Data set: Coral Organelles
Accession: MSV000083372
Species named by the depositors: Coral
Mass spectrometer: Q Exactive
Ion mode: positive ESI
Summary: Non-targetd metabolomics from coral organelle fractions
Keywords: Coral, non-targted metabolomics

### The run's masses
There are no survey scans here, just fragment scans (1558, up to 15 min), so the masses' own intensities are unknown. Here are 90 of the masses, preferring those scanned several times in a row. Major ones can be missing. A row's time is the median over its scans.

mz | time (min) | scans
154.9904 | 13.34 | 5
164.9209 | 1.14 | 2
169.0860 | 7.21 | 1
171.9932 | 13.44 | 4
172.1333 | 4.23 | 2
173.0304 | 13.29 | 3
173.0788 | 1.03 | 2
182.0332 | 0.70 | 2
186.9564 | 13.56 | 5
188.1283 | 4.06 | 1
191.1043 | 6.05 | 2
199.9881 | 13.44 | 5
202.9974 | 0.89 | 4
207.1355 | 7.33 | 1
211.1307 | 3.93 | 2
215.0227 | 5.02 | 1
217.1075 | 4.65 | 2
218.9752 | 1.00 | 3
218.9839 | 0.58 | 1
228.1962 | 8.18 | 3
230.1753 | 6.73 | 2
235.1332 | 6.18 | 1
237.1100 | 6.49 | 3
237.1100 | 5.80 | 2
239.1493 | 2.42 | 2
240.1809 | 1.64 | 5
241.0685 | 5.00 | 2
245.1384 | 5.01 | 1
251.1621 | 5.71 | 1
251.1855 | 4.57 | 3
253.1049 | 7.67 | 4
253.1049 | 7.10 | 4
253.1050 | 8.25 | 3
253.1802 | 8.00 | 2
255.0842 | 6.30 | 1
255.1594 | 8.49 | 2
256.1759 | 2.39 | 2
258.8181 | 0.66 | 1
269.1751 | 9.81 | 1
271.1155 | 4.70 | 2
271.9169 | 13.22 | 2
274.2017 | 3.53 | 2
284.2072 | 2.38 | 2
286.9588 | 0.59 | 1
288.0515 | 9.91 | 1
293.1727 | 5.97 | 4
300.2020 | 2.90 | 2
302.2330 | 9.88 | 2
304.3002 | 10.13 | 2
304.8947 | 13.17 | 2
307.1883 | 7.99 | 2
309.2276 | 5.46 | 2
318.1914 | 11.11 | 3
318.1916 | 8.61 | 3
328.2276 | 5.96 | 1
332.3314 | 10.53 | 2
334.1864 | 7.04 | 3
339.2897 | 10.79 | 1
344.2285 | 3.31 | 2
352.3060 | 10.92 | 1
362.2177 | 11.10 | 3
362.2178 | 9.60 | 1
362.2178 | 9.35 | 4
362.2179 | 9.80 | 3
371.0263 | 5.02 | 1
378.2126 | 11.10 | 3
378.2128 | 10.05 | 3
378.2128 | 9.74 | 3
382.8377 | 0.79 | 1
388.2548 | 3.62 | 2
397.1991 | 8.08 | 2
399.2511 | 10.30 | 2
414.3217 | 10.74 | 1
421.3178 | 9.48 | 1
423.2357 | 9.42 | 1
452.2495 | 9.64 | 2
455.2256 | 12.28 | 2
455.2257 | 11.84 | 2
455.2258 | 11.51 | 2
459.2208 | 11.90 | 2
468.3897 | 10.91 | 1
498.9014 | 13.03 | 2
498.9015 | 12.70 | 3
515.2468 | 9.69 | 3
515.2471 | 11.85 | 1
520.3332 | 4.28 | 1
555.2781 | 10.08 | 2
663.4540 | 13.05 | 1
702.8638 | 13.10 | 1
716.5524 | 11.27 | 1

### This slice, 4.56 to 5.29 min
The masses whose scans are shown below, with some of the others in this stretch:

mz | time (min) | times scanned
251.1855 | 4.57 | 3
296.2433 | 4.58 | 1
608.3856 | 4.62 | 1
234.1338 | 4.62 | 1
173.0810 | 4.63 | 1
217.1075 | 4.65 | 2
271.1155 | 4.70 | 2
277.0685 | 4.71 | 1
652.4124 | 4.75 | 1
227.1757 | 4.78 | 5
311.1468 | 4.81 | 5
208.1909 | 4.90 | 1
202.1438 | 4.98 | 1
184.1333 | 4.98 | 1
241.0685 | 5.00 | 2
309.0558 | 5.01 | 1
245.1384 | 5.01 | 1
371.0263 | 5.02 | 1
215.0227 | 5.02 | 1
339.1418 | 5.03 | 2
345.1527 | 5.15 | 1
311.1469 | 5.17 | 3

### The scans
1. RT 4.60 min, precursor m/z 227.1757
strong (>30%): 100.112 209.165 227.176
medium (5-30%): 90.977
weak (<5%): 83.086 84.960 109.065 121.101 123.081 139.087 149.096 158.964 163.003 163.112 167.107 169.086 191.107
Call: The ion is C12H23N2O2+. Estimated probability 1.00.
Assigned peaks:
  m/z 227.176 C12H23N2O2+ (precursor)
  m/z 209.165 C12H21N2O+
  m/z 100.112 C6H14N+
  m/z 83.086 C6H11+

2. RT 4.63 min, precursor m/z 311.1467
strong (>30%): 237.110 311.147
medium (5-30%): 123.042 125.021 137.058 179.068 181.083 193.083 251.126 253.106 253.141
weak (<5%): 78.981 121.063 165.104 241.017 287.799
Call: Ion C14H24NaO6+, likely [M+Na]+ of C14H24O6; structure open. Estimated probability 0.95.
Assigned peaks:
  m/z 311.147 C14H24NaO6+ (precursor)
  m/z 253.141 C12H22NaO4+
  m/z 253.106 C11H18NaO5+
  m/z 251.126 C12H20NaO4+
  m/z 237.110 C11H18NaO4+
  m/z 193.083 C9H14NaO3+
  m/z 181.083 C8H14NaO3+
  m/z 179.068 C8H12NaO3+
  m/z 137.058 C6H10NaO2+
  m/z 125.021 C4H6NaO3+
  m/z 121.063 C6H10NaO+

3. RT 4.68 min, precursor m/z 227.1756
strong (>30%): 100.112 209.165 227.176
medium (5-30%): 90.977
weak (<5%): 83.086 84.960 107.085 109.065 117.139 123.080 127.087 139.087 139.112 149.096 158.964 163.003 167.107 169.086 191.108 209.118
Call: The ion is C12H23N2O2+. Estimated probability 1.00.
Assigned peaks:
  m/z 227.176 C12H23N2O2+ (precursor)
  m/z 209.165 C12H21N2O+
  m/z 100.112 C6H14N+

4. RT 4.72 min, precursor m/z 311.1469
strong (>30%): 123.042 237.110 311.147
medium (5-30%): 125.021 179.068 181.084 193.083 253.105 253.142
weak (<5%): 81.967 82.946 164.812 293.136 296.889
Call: Ion C14H24NaO6+, likely [M+Na]+ of C14H24O6; structure open. Estimated probability 0.95.
Assigned peaks:
  m/z 311.147 C14H24NaO6+ (precursor)
  m/z 293.136 C14H22NaO5+
  m/z 253.142 C12H22NaO4+
  m/z 253.105 C11H18NaO5+
  m/z 237.110 C11H18NaO4+
  m/z 193.083 C9H14NaO3+
  m/z 181.084 C8H14NaO3+
  m/z 179.068 C8H12NaO3+
  m/z 125.021 C4H6NaO3+

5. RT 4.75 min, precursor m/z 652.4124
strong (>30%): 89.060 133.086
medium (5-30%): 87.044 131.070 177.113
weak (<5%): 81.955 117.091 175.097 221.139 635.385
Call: C28H58O15, [M+NH4]+: HO-PEG14-OH or an isomer (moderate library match). C(COCCOCCOCCOCCOCCO)OCCOCCOCCOCCOCCOCCOCCOCCO.
Assigned peaks:
  m/z 635.385 C28H59O15+
  m/z 221.139 C10H21O5+
  m/z 177.113 C8H17O4+
  m/z 175.097 C8H15O4+
  m/z 133.086 C6H13O3+
  m/z 131.070 C6H11O3+
  m/z 117.091 C6H13O2+
  m/z 89.060 C4H9O2+
  m/z 87.044 C4H7O2+

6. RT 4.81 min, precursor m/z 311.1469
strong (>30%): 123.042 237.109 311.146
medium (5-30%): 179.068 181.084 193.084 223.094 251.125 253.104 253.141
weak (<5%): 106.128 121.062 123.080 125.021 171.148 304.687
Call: Ion C14H24NaO6+, likely [M+Na]+ of C14H24O6; structure open. Estimated probability 0.96.
Assigned peaks:
  m/z 311.146 C14H24NaO6+ (precursor)
  m/z 253.141 C12H22NaO4+
  m/z 253.104 C11H18NaO5+
  m/z 251.125 C12H20NaO4+
  m/z 237.109 C11H18NaO4+
  m/z 223.094 C10H16NaO4+
  m/z 193.084 C9H14NaO3+
  m/z 181.084 C8H14NaO3+
  m/z 179.068 C8H12NaO3+
  m/z 125.021 C4H6NaO3+
  m/z 121.062 C6H10NaO+

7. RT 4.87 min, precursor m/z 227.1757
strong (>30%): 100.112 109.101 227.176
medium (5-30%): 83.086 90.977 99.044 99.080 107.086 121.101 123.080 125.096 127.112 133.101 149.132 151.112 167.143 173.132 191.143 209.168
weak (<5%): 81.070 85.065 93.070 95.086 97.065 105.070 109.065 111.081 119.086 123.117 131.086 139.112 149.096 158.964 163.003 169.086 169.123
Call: Best ion formula, uncertain: C12H23N2O2+. Estimated probability 0.67.
Assigned peaks:
  m/z 227.176 C12H23N2O2+ (precursor)
  m/z 167.143 C11H19O+
  m/z 151.112 C10H15O+
  m/z 149.132 C11H17+
  m/z 133.101 C10H13+
  m/z 127.112 C8H15O+
  m/z 125.096 C8H13O+
  m/z 121.101 C9H13+
  m/z 109.101 C8H13+
  m/z 109.065 C7H9O+
  m/z 107.086 C8H11+
  m/z 100.112 C6H14N+
  m/z 99.080 C6H11O+
  m/z 99.044 C5H7O2+
  m/z 93.070 C7H9+
  m/z 83.086 C6H11+

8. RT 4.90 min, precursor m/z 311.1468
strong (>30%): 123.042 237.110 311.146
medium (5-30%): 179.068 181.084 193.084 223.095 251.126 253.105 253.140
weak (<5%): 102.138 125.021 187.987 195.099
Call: Ion C14H24NaO6+, likely [M+Na]+ of C14H24O6; structure open. Estimated probability 0.96.
Assigned peaks:
  m/z 311.146 C14H24NaO6+ (precursor)
  m/z 253.140 C12H22NaO4+
  m/z 253.105 C11H18NaO5+
  m/z 251.126 C12H20NaO4+
  m/z 237.110 C11H18NaO4+
  m/z 223.095 C10H16NaO4+
  m/z 195.099 C9H16NaO3+
  m/z 193.084 C9H14NaO3+
  m/z 181.084 C8H14NaO3+
  m/z 179.068 C8H12NaO3+
  m/z 125.021 C4H6NaO3+

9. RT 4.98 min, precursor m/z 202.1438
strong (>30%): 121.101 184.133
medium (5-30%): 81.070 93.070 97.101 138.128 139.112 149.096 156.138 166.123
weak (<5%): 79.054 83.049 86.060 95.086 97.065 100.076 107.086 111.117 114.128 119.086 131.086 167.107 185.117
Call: [M+H]+ of C10H19NO3; best candidate, uncertain: 10-amino-10-oxodecanoic acid, NC(=O)CCCCCCCCC(=O)O. Estimated probability 0.62. Class: Fatty Acyls.
Ranked candidates for C10H19NO3 [M+H]+:
  10-amino-10-oxodecanoic acid, NC(=O)CCCCCCCCC(=O)O (62%)
  8-amino-3,6-dimethyl-8-oxooctanoic acid, CC(CCC(C)CC(=O)O)CC(N)=O (8%)
  something else (30%)
Assigned peaks:
  m/z 184.133 C10H18NO2+
  m/z 167.107 C10H15O2+
  m/z 166.123 C10H16NO+
  m/z 156.138 C9H18NO+
  m/z 149.096 C10H13O+
  m/z 139.112 C9H15O+
  m/z 138.128 C9H16N+
  m/z 121.101 C9H13+
  m/z 97.101 C7H13+
  m/z 97.065 C6H9O+
  m/z 93.070 C7H9+
  m/z 81.070 C6H9+

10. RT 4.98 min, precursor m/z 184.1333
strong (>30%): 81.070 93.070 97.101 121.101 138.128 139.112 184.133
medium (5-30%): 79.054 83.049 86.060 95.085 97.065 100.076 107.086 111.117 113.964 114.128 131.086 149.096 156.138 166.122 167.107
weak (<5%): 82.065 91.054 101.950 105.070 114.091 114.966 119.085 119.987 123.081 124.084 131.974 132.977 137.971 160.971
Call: Appears at about the same time as scan 9, and the two masses fit one molecule, C10H19NO3, as [M+H]+ there and [M+H-H2O]+ here. That would make the ion C10H18NO2+.
Assigned peaks:
  m/z 184.133 C10H18NO2+ (precursor)
  m/z 167.107 C10H15O2+
  m/z 166.122 C10H16NO+
  m/z 156.138 C9H18NO+
  m/z 149.096 C10H13O+
  m/z 139.112 C9H15O+
  m/z 138.128 C9H16N+
  m/z 131.086 C10H11+
  m/z 121.101 C9H13+
  m/z 119.085 C9H11+
  m/z 111.117 C8H15+
  m/z 107.086 C8H11+
  m/z 97.101 C7H13+
  m/z 97.065 C6H9O+
  m/z 95.085 C7H11+
  m/z 93.070 C7H9+
  m/z 83.049 C5H7O+
  m/z 82.065 C5H8N+
  m/z 81.070 C6H9+
  m/z 79.054 C6H7+

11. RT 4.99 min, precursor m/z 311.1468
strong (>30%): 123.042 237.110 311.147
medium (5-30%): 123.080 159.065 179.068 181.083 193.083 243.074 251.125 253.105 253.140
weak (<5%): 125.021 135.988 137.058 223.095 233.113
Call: Ion C14H24NaO6+, likely [M+Na]+ of C14H24O6; structure open. Estimated probability 0.94.
Assigned peaks:
  m/z 311.147 C14H24NaO6+ (precursor)
  m/z 253.140 C12H22NaO4+
  m/z 253.105 C11H18NaO5+
  m/z 251.125 C12H20NaO4+
  m/z 237.110 C11H18NaO4+
  m/z 223.095 C10H16NaO4+
  m/z 193.083 C9H14NaO3+
  m/z 181.083 C8H14NaO3+
  m/z 179.068 C8H12NaO3+
  m/z 159.065 C7H11O4+
  m/z 137.058 C6H10NaO2+
  m/z 125.021 C4H6NaO3+

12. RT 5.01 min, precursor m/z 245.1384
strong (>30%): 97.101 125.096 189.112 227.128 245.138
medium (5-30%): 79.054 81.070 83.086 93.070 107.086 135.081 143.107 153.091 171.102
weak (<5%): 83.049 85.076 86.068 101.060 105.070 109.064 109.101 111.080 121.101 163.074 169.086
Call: The ion is C12H21O5+. Estimated probability 0.99.
Assigned peaks:
  m/z 245.138 C12H21O5+ (precursor)
  m/z 227.128 C12H19O4+
  m/z 189.112 C9H17O4+
  m/z 171.102 C9H15O3+
  m/z 169.086 C9H13O3+
  m/z 153.091 C9H13O2+
  m/z 143.107 C8H15O2+
  m/z 135.081 C9H11O+
  m/z 125.096 C8H13O+
  m/z 109.101 C8H13+
  m/z 109.064 C7H9O+
  m/z 107.086 C8H11+
  m/z 97.101 C7H13+
  m/z 93.070 C7H9+
  m/z 83.086 C6H11+
  m/z 81.070 C6H9+
  m/z 79.054 C6H7+

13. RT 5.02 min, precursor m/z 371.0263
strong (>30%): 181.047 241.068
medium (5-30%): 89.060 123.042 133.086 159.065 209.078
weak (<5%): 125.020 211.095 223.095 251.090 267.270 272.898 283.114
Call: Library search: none. Formula: undetermined. By mass alone: 159.065 C7H11O4+, 133.086 C6H13O3+, 89.060 C4H9O2+.

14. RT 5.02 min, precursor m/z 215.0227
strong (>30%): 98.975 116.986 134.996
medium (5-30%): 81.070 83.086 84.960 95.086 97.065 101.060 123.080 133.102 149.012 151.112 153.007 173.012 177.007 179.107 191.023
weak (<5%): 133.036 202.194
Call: Likely calcium adduct ion: CaC7H11O5+. Estimated probability 0.90.

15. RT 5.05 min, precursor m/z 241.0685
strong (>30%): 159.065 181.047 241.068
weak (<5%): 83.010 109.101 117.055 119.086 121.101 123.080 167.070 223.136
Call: C9H14O6, seen as [M+Na]+; assigned to triacetin, CC(=O)OCC(COC(C)=O)OC(C)=O. Estimated probability 0.91. Class: Glycerolipids.
Ranked candidates for C9H14O6 [M+Na]+:
  triacetin, CC(=O)OCC(COC(C)=O)OC(C)=O (91%)
  something else (9%)
Assigned peaks:
  m/z 241.068 C9H14NaO6+ (precursor)
  m/z 181.047 C7H10NaO4+
  m/z 159.065 C7H11O4+

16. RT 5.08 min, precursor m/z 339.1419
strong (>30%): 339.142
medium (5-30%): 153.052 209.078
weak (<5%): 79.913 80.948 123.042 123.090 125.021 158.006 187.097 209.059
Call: Ion C15H24NaO7+, likely [M+Na]+ of C15H24O7; structure open. Estimated probability 0.94.
Assigned peaks:
  m/z 339.142 C15H24NaO7+ (precursor)
  m/z 209.078 C9H14NaO4+
  m/z 187.097 C9H15O4+
  m/z 153.052 C6H10NaO3+
  m/z 125.021 C4H6NaO3+

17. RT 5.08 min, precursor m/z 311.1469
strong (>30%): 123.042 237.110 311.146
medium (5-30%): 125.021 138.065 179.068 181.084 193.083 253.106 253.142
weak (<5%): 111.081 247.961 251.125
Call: Ion C14H24NaO6+, likely [M+Na]+ of C14H24O6; structure open. Estimated probability 0.96.
Assigned peaks:
  m/z 311.146 C14H24NaO6+ (precursor)
  m/z 253.142 C12H22NaO4+
  m/z 253.106 C11H18NaO5+
  m/z 237.110 C11H18NaO4+
  m/z 193.083 C9H14NaO3+
  m/z 181.084 C8H14NaO3+
  m/z 179.068 C8H12NaO3+
  m/z 125.021 C4H6NaO3+
  m/z 111.081 C7H11O+

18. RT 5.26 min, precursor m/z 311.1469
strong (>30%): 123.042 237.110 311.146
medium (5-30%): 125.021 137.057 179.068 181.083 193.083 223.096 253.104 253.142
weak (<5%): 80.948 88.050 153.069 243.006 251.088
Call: Ion C14H24NaO6+, likely [M+Na]+ of C14H24O6; structure open. Estimated probability 0.95.
Assigned peaks:
  m/z 311.146 C14H24NaO6+ (precursor)
  m/z 253.142 C12H22NaO4+
  m/z 237.110 C11H18NaO4+
  m/z 223.096 C12H15O4+
  m/z 193.083 C9H14NaO3+
  m/z 181.083 C8H14NaO3+
  m/z 179.068 C8H12NaO3+
  m/z 137.057 C6H10NaO2+
  m/z 125.021 C4H6NaO3+

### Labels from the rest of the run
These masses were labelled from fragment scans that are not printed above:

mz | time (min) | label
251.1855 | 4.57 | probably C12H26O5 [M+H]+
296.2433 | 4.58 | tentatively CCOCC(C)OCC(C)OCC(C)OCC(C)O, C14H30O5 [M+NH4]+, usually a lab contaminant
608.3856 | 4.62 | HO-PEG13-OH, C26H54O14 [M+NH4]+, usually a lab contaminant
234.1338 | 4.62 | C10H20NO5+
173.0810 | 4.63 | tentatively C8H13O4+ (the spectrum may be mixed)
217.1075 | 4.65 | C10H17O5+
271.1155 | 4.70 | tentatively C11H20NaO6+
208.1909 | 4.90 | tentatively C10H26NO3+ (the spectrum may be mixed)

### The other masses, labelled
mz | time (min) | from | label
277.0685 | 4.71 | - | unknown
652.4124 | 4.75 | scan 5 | tentatively HO-PEG14-OH or an isomer, C28H58O15 [M+NH4]+, usually a lab contaminant
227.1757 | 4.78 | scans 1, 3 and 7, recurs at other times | C12H23N2O2+ (perhaps background, or a peak's tail)
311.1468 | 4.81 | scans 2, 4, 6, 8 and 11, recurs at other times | probably C14H24O6 [M+Na]+ (perhaps background, or a peak's tail)
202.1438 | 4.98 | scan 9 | tentatively 10-amino-10-oxodecanoic acid, C10H19NO3 [M+H]+
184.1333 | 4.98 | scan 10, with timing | probably [M+H-H2O]+ of the molecule that gives 202.1438 (tentatively 10-amino-10-oxodecanoic acid)
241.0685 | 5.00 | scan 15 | triacetin, C9H14O6 [M+Na]+
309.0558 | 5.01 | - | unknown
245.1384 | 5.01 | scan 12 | C12H21O5+
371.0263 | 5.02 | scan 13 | unknown
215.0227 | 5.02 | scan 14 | probably a calcium adduct ion
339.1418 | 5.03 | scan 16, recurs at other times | probably C15H24O7 [M+Na]+ (perhaps background, or a peak's tail)
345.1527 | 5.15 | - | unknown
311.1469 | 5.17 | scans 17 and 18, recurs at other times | probably C14H24O6 [M+Na]+ (perhaps background, or a peak's tail)

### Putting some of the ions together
- At 4.98 min, 2 masses probably come from one molecule, tentatively 10-amino-10-oxodecanoic acid (C10H19NO3): 202.1438 [M+H]+ and 184.1333 [M+H-H2O]+.